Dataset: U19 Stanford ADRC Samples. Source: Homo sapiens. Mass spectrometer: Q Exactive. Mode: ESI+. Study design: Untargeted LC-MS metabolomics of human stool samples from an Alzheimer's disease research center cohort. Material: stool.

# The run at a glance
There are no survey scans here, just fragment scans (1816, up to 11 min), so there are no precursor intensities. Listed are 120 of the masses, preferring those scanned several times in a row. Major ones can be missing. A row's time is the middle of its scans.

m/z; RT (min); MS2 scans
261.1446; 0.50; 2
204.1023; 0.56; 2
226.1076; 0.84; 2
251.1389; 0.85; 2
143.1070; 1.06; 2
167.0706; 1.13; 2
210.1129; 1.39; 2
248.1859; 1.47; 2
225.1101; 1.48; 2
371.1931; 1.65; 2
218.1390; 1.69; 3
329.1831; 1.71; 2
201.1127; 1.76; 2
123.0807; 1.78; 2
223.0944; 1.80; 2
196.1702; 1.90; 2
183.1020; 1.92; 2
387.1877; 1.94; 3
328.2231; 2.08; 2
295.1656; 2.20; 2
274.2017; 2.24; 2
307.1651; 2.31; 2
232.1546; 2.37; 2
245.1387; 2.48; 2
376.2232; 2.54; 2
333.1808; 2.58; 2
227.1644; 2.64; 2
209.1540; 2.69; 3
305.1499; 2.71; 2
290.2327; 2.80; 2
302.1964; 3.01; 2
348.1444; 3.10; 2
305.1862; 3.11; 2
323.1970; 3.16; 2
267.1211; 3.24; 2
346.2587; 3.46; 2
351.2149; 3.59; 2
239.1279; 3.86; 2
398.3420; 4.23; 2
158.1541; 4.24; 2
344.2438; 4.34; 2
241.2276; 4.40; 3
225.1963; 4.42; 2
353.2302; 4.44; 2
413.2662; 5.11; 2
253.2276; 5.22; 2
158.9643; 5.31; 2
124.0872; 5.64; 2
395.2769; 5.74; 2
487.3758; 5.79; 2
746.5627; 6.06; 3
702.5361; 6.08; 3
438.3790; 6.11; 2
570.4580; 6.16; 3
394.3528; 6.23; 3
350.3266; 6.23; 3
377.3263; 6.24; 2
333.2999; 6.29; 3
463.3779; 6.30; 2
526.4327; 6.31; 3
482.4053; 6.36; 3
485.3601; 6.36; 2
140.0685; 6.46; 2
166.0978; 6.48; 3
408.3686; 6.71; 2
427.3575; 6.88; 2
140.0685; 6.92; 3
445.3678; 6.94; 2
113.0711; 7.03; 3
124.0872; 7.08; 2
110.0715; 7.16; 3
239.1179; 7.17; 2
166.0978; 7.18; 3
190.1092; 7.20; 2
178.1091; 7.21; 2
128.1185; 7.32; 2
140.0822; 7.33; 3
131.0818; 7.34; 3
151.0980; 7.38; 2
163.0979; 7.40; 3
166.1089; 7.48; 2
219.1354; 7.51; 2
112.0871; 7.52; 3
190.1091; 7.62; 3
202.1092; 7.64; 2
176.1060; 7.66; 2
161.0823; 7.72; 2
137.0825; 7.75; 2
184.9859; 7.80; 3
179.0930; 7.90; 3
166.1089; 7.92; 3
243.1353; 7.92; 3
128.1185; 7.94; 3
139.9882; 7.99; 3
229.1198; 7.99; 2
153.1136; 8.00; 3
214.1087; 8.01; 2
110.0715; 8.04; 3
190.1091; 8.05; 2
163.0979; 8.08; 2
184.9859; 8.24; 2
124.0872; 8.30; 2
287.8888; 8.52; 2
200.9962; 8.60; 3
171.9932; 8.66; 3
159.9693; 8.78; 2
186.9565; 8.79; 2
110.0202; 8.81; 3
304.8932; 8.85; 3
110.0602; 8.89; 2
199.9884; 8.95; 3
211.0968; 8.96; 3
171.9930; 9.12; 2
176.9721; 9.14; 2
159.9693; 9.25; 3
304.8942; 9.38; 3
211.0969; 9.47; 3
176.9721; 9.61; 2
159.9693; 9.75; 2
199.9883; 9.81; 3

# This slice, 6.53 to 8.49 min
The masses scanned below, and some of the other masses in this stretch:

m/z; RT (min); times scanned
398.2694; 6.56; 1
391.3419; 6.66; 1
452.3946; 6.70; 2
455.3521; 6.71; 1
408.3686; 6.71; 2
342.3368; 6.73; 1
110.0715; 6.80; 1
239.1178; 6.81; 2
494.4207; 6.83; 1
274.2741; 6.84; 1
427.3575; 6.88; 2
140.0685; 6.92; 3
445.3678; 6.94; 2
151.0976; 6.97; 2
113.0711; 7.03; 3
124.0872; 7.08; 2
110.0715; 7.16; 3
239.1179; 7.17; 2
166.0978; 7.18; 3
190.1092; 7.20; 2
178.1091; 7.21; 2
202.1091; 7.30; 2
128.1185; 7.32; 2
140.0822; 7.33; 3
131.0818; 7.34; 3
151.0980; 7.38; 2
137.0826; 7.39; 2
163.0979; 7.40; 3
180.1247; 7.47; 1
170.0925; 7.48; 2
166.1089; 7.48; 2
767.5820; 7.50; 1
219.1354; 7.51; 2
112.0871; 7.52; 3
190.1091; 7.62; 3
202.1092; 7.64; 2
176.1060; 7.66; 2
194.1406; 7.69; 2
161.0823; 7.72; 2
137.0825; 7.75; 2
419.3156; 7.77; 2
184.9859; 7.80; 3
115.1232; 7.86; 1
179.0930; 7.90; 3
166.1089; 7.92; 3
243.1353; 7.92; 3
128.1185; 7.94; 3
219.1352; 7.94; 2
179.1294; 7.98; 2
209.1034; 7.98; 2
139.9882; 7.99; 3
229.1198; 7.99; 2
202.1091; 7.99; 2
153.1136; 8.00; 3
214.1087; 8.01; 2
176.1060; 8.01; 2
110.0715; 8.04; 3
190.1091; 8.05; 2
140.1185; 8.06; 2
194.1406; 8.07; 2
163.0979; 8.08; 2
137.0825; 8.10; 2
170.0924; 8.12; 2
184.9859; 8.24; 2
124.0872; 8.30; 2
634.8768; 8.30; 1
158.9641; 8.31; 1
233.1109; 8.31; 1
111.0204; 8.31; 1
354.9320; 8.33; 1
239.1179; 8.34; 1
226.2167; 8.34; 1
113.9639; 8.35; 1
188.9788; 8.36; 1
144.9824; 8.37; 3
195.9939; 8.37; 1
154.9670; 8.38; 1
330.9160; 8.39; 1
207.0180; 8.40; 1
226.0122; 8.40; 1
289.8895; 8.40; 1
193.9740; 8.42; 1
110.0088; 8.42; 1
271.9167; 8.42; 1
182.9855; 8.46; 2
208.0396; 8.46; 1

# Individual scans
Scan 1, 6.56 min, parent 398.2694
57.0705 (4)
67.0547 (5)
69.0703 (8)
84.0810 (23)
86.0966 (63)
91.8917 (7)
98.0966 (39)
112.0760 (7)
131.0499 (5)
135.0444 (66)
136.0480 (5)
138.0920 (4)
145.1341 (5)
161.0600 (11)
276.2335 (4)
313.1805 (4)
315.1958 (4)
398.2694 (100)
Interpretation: Ion C25H36NO3+, likely [M+H]+ of C25H35NO3; structure open. Estimated probability 0.97.
Peak formulas, by exact mass:
57.0705 C4H9+
67.0547 C5H7+
69.0703 C5H9+
84.0810 C5H10N+
86.0966 C5H12N+
98.0966 C6H12N+
112.0760 C6H10NO+
131.0499 C9H7O+
135.0444 C8H7O2+
138.0920 C8H12NO+
161.0600 C10H9O2+
276.2335 C18H30NO+ (loss of C7H6O2)
313.1805 C20H25O3+ (loss of C5H11N)
315.1958 C20H27O3+ (loss of C5H9N)
398.2694 precursor
Structure candidates for C25H35NO3 [M+H]+, most likely first:
O=C(C=CCCCCCCCCC=Cc1ccc2c(c1)OCO2)N1CCCCC1, p=48%
not listed, p=52%

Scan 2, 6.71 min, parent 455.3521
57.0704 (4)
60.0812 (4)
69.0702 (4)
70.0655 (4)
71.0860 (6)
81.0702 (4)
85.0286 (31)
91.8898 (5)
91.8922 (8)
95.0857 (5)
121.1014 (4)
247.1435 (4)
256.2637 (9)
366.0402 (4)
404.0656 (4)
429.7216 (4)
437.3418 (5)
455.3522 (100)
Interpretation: Precursor loses H2O to 437.3418. Low-mass fragments fit 121.1014 C9H13+, 95.0857 C7H11+, 85.0286 C4H5O2+, 81.0702 C6H9+, 71.0860 C5H11+, 70.0655 C4H8N+, 69.0702 C5H9+, 60.0812 C3H10N+, 57.0704 C4H9+. Possible markers: 85.0286 (the acylcarnitine marker).

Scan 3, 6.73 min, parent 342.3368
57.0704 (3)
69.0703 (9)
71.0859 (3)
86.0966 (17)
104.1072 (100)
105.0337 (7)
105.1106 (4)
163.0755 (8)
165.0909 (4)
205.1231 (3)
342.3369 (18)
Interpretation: Ion C21H44NO2+, likely [M+H]+ of C21H43NO2; structure open. Estimated probability 0.94.
Peak formulas, by exact mass:
69.0703 C5H9+
86.0966 C5H12N+
104.1072 C5H14NO+
342.3369 precursor

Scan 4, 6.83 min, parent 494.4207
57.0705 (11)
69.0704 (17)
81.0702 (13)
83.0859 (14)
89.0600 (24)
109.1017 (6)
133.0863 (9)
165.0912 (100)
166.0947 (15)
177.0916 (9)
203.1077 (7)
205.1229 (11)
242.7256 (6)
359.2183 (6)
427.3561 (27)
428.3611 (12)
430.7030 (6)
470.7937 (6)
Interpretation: Ion C30H56NO4+, likely [M+NH4]+ of C30H52O4; structure open. Estimated probability 0.94.
Peak formulas, by exact mass:
57.0705 C4H9+
69.0704 C5H9+
81.0702 C6H9+
83.0859 C6H11+
109.1017 C8H13+
165.0912 C10H13O2+
177.0916 C11H13O2+
203.1077 C13H15O2+
205.1229 C13H17O2+
427.3561 C29H47O2+

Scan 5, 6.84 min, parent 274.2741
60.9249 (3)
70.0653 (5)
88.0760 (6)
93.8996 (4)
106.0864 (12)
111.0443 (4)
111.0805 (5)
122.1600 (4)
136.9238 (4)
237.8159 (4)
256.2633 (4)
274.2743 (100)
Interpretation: Composition C16H36NO2+; not identified further. Estimated probability 1.00.
Peak formulas, by exact mass:
70.0653 C4H8N+
88.0760 C4H10NO+ (loss of C12H26O)
106.0864 C4H12NO2+ (loss of C12H24)
111.0805 C7H11O+
256.2633 C16H34NO+ (loss of H2O)
274.2743 precursor

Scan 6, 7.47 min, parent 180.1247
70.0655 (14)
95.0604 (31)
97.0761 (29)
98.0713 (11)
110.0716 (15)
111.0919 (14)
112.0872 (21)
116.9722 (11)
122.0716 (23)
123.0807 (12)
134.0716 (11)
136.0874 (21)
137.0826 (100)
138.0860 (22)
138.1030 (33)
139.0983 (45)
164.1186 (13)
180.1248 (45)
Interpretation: Composition C8H14N5+; not identified further. Estimated probability 0.99.
Peak formulas, by exact mass:
70.0655 C4H8N+ (loss of C4H6N4)
95.0604 C5H7N2+ (loss of C3H7N3)
97.0761 C5H9N2+ (loss of C3H5N3)
98.0713 C4H8N3+ (loss of C4H6N2)
110.0716 C5H8N3+ (loss of C3H6N2)
111.0919 C6H11N2+ (loss of C2H3N3)
112.0872 C5H10N3+ (loss of C3H4N2)
122.0716 C6H8N3+ (loss of C2H6N2)
134.0716 C7H8N3+ (loss of CH6N2)
136.0874 C7H10N3+ (loss of CH4N2)
137.0826 C6H9N4+ (loss of C2H5N)
138.1030 C7H12N3+ (loss of CH2N2)
139.0983 C6H11N4+ (loss of C2H3N)
180.1248 precursor

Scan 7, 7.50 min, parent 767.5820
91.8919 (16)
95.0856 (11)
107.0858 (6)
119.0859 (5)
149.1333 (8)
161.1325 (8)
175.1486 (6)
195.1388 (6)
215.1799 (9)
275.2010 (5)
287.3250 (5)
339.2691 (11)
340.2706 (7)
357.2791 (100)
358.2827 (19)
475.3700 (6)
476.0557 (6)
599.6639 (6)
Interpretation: Ion C48H79O7+, likely [M+H]+ of C48H78O7; structure open. Estimated probability 0.80.
Peak formulas, by exact mass:
95.0856 C7H11+
107.0858 C8H11+
119.0859 C9H11+
149.1333 C11H17+
161.1325 C12H17+
175.1486 C13H19+
195.1388 C12H19O2+
215.1799 C16H23+
275.2010 C18H27O2+
339.2691 C24H35O+
357.2791 C24H37O2+

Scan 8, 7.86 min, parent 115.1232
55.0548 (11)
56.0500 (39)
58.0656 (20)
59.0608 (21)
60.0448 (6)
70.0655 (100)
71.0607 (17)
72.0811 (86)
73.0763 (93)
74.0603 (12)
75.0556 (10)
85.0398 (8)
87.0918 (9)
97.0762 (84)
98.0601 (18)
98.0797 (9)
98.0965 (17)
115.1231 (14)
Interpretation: Ion C6H15N2+, likely [M+H]+ of C6H14N2; structure open. Estimated probability 0.95.
Peak formulas, by exact mass:
55.0548 C4H7+ (loss of C2H8N2)
56.0500 C3H6N+ (loss of C3H9N)
58.0656 C3H8N+ (loss of C3H7N)
59.0608 C2H7N2+ (loss of C4H8)
70.0655 C4H8N+ (loss of C2H7N)
71.0607 C3H7N2+ (loss of C3H8)
72.0811 C4H10N+ (loss of C2H5N)
73.0763 C3H9N2+ (loss of C3H6)
87.0918 C4H11N2+ (loss of C2H4)
98.0965 C6H12N+ (loss of NH3)
115.1231 precursor

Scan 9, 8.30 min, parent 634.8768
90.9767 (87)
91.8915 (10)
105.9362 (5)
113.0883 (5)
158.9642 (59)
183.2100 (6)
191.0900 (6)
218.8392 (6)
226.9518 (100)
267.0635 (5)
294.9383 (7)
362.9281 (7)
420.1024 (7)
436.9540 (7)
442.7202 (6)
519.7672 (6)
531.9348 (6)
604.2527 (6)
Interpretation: Likely salt cluster ion. Estimated probability 0.80.

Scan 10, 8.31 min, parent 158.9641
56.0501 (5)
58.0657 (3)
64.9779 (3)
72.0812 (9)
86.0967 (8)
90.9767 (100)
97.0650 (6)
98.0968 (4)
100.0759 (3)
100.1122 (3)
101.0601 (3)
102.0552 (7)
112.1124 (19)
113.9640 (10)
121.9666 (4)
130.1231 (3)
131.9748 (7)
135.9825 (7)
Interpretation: Likely salt cluster ion. This scan alone may not settle the call. Estimated probability 0.78.

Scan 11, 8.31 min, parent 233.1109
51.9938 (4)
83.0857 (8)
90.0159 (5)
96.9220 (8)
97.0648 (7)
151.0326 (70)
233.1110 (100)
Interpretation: Ion C13H17N2S+, likely [M+H]+ of C13H16N2S; structure open. Estimated probability 0.89.
Peak formulas, by exact mass:
83.0857 C6H11+ (loss of C7H6N2S)
151.0326 C7H7N2S+ (loss of C6H10)
233.1110 precursor

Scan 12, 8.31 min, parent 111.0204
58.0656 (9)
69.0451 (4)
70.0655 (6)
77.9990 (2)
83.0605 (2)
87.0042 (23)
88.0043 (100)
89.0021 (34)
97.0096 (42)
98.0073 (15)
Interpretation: No confident match or formula.

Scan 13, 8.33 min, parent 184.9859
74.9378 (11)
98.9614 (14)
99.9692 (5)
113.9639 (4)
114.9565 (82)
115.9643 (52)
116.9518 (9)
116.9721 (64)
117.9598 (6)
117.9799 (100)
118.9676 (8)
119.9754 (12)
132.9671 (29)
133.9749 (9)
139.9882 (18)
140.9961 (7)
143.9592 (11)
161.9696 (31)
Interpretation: Likely inorganic or metal-containing ion. Estimated probability 0.80.

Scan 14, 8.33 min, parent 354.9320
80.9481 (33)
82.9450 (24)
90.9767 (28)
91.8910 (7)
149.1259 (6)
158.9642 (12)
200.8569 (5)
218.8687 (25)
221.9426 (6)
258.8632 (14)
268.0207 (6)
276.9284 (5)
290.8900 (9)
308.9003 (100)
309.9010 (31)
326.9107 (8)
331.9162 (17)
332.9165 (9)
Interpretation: Likely inorganic or metal-containing ion. Estimated probability 0.80.

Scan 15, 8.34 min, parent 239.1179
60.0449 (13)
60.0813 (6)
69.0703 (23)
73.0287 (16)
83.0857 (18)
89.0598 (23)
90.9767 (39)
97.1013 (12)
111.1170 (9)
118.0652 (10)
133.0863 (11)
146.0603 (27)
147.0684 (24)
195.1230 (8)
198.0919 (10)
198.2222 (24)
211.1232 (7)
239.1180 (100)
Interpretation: Tentative composition C15H15N2O+. This scan alone may not settle the call.

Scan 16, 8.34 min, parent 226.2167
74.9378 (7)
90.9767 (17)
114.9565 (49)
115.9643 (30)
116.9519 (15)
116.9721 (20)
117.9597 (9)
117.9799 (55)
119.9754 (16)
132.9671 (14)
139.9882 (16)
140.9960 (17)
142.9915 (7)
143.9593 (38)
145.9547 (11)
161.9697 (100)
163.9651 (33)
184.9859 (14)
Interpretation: Likely inorganic or metal-containing ion. Estimated probability 0.80.

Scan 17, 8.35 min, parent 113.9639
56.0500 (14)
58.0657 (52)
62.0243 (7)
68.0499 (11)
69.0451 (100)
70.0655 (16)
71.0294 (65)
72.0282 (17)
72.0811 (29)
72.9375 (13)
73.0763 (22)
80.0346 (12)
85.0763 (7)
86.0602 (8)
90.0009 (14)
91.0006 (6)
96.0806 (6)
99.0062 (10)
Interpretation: Unassigned.

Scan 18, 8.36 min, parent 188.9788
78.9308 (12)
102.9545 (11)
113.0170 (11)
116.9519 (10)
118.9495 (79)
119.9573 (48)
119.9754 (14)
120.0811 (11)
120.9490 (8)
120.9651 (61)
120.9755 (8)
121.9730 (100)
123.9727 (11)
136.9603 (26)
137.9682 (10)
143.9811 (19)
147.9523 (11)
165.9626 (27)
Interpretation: Likely inorganic or metal-containing ion. Estimated probability 0.80.

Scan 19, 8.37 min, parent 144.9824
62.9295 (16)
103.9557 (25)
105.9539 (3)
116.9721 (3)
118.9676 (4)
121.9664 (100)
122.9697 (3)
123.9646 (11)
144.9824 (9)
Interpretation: Likely inorganic or metal-containing ion. Estimated probability 0.80.

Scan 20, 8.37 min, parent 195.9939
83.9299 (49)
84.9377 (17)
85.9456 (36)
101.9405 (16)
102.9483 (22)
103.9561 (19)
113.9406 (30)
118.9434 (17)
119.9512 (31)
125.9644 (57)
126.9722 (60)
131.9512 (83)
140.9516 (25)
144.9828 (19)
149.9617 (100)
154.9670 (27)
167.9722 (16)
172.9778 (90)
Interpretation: Likely inorganic or metal-containing ion. Estimated probability 0.80.

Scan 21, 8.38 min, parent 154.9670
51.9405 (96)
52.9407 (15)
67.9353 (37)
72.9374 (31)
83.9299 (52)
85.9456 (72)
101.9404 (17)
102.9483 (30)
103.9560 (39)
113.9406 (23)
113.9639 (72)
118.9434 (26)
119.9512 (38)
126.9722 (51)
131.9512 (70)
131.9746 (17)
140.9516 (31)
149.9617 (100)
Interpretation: Likely inorganic or metal-containing ion. Estimated probability 0.80.

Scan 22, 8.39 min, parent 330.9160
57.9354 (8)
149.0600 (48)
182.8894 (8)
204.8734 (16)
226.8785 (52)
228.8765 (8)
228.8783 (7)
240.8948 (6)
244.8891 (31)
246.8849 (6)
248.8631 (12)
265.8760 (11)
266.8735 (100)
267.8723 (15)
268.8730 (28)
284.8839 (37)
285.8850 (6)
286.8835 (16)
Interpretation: Likely inorganic or metal-containing ion. Estimated probability 0.80.

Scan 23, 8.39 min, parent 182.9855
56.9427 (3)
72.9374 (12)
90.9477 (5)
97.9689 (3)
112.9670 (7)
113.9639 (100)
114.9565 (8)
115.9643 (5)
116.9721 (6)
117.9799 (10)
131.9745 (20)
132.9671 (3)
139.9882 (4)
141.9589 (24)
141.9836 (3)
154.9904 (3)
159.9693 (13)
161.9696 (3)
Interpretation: Likely inorganic or metal-containing ion. Estimated probability 0.80.

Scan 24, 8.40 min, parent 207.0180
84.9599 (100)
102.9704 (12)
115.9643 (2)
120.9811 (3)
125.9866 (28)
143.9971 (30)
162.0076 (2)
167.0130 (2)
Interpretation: Likely inorganic or metal-containing ion. Estimated probability 0.80.

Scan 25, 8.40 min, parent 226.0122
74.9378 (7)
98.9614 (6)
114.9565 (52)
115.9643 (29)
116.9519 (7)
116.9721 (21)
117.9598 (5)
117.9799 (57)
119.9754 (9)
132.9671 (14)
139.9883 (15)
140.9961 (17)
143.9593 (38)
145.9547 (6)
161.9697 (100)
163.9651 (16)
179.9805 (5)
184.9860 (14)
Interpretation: Likely inorganic or metal-containing ion. Estimated probability 0.80.

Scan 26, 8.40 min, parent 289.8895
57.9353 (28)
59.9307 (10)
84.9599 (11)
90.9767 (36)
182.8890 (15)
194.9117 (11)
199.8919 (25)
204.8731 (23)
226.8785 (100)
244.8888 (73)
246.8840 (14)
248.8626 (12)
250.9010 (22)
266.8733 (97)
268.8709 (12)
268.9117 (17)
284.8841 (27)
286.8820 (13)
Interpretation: Likely inorganic or metal-containing ion. Estimated probability 0.80.

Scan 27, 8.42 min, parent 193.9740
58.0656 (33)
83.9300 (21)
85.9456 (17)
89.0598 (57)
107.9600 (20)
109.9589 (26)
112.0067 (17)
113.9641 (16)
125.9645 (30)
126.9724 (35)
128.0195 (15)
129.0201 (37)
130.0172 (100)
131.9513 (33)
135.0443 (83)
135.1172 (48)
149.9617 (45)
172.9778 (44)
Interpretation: Likely inorganic or metal-containing ion. This scan alone may not settle the call. Estimated probability 0.78.

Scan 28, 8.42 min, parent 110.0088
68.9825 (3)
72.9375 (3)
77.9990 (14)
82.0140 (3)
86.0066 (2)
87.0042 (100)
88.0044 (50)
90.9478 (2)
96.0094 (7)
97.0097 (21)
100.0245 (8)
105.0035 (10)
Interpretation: Probably not a sample metabolite as such: magnesium adduct ion, MgC3H4NO2+. Estimated probability 0.94.

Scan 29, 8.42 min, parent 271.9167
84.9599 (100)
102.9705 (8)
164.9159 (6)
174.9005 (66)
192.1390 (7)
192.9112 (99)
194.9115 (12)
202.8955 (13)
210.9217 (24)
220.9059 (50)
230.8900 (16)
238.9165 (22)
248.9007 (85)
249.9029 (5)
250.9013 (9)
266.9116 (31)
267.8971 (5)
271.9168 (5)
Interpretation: Likely inorganic or metal-containing ion. Estimated probability 0.80.

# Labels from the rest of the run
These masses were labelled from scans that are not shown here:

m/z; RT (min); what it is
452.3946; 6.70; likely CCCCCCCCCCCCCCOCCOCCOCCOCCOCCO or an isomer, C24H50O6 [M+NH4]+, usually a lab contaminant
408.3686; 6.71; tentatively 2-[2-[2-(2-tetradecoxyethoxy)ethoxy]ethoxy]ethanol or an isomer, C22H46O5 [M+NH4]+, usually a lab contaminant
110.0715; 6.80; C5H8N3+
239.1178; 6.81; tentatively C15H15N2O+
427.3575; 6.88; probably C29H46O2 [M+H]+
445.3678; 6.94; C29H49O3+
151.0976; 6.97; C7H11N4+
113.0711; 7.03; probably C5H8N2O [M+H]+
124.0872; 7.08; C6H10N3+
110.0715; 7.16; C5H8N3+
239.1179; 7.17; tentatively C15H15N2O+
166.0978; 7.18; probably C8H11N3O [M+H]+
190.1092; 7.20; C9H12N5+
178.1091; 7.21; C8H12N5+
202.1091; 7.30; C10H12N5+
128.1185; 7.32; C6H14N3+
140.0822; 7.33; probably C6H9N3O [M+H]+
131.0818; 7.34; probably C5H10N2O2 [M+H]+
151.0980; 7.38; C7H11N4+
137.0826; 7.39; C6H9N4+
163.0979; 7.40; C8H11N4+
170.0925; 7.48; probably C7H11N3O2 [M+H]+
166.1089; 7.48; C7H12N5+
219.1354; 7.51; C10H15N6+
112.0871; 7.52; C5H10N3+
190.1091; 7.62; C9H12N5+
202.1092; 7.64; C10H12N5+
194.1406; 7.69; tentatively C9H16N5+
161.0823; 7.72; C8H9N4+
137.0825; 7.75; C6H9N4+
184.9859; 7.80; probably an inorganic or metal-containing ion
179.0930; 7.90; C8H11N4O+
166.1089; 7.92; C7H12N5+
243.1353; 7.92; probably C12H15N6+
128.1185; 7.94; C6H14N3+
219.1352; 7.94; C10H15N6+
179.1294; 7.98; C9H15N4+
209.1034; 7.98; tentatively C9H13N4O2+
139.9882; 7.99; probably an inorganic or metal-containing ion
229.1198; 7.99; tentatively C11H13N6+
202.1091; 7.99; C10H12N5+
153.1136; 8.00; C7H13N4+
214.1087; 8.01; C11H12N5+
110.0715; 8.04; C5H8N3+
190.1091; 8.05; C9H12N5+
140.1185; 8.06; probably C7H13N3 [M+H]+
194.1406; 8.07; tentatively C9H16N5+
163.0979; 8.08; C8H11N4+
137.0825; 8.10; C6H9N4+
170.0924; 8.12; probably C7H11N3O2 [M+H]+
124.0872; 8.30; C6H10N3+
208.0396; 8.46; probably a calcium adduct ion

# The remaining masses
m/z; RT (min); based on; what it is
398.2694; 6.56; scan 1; probably C25H35NO3 [M+H]+
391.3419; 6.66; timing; probably [M+H]+ of the molecule that gives 408.3686 (C22H46O5), usually a lab contaminant
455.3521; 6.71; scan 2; unknown
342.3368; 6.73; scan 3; probably C21H43NO2 [M+H]+
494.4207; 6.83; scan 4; probably C30H52O4 [M+NH4]+
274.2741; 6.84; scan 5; C16H36NO2+
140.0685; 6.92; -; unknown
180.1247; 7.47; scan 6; C8H14N5+
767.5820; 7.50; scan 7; probably C48H78O7 [M+H]+
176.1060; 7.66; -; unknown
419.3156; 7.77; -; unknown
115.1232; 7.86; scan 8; probably C6H14N2 [M+H]+
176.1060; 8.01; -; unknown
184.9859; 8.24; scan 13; probably an inorganic or metal-containing ion
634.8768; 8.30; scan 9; probably a salt cluster ion
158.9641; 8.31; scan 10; probably a salt cluster ion
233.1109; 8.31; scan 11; probably C13H16N2S [M+H]+
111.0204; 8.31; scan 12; unknown
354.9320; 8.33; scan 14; probably an inorganic or metal-containing ion
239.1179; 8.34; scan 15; tentatively C15H15N2O+
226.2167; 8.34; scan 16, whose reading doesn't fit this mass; unknown
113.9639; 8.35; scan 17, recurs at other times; unknown (perhaps background, or a peak's tail)
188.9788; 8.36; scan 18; probably an inorganic or metal-containing ion
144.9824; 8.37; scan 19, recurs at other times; probably an inorganic or metal-containing ion (perhaps background, or a peak's tail)
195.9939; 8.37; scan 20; probably an inorganic or metal-containing ion
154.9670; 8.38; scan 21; probably an inorganic or metal-containing ion
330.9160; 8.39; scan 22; probably an inorganic or metal-containing ion
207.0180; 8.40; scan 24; probably an inorganic or metal-containing ion
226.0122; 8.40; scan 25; probably an inorganic or metal-containing ion
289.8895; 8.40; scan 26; probably an inorganic or metal-containing ion
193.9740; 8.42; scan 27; probably an inorganic or metal-containing ion
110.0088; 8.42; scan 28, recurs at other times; probably a magnesium adduct ion (perhaps background, or a peak's tail)
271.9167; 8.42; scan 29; probably an inorganic or metal-containing ion
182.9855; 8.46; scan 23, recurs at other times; probably an inorganic or metal-containing ion (perhaps background, or a peak's tail)

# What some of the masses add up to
- At 6.71 min, 2 masses probably come from one molecule, tentatively 2-[2-[2-(2-tetradecoxyethoxy)ethoxy]ethoxy]ethanol or an isomer (C22H46O5), usually a lab contaminant: 408.3686 [M+NH4]+ and 391.3419 [M+H]+.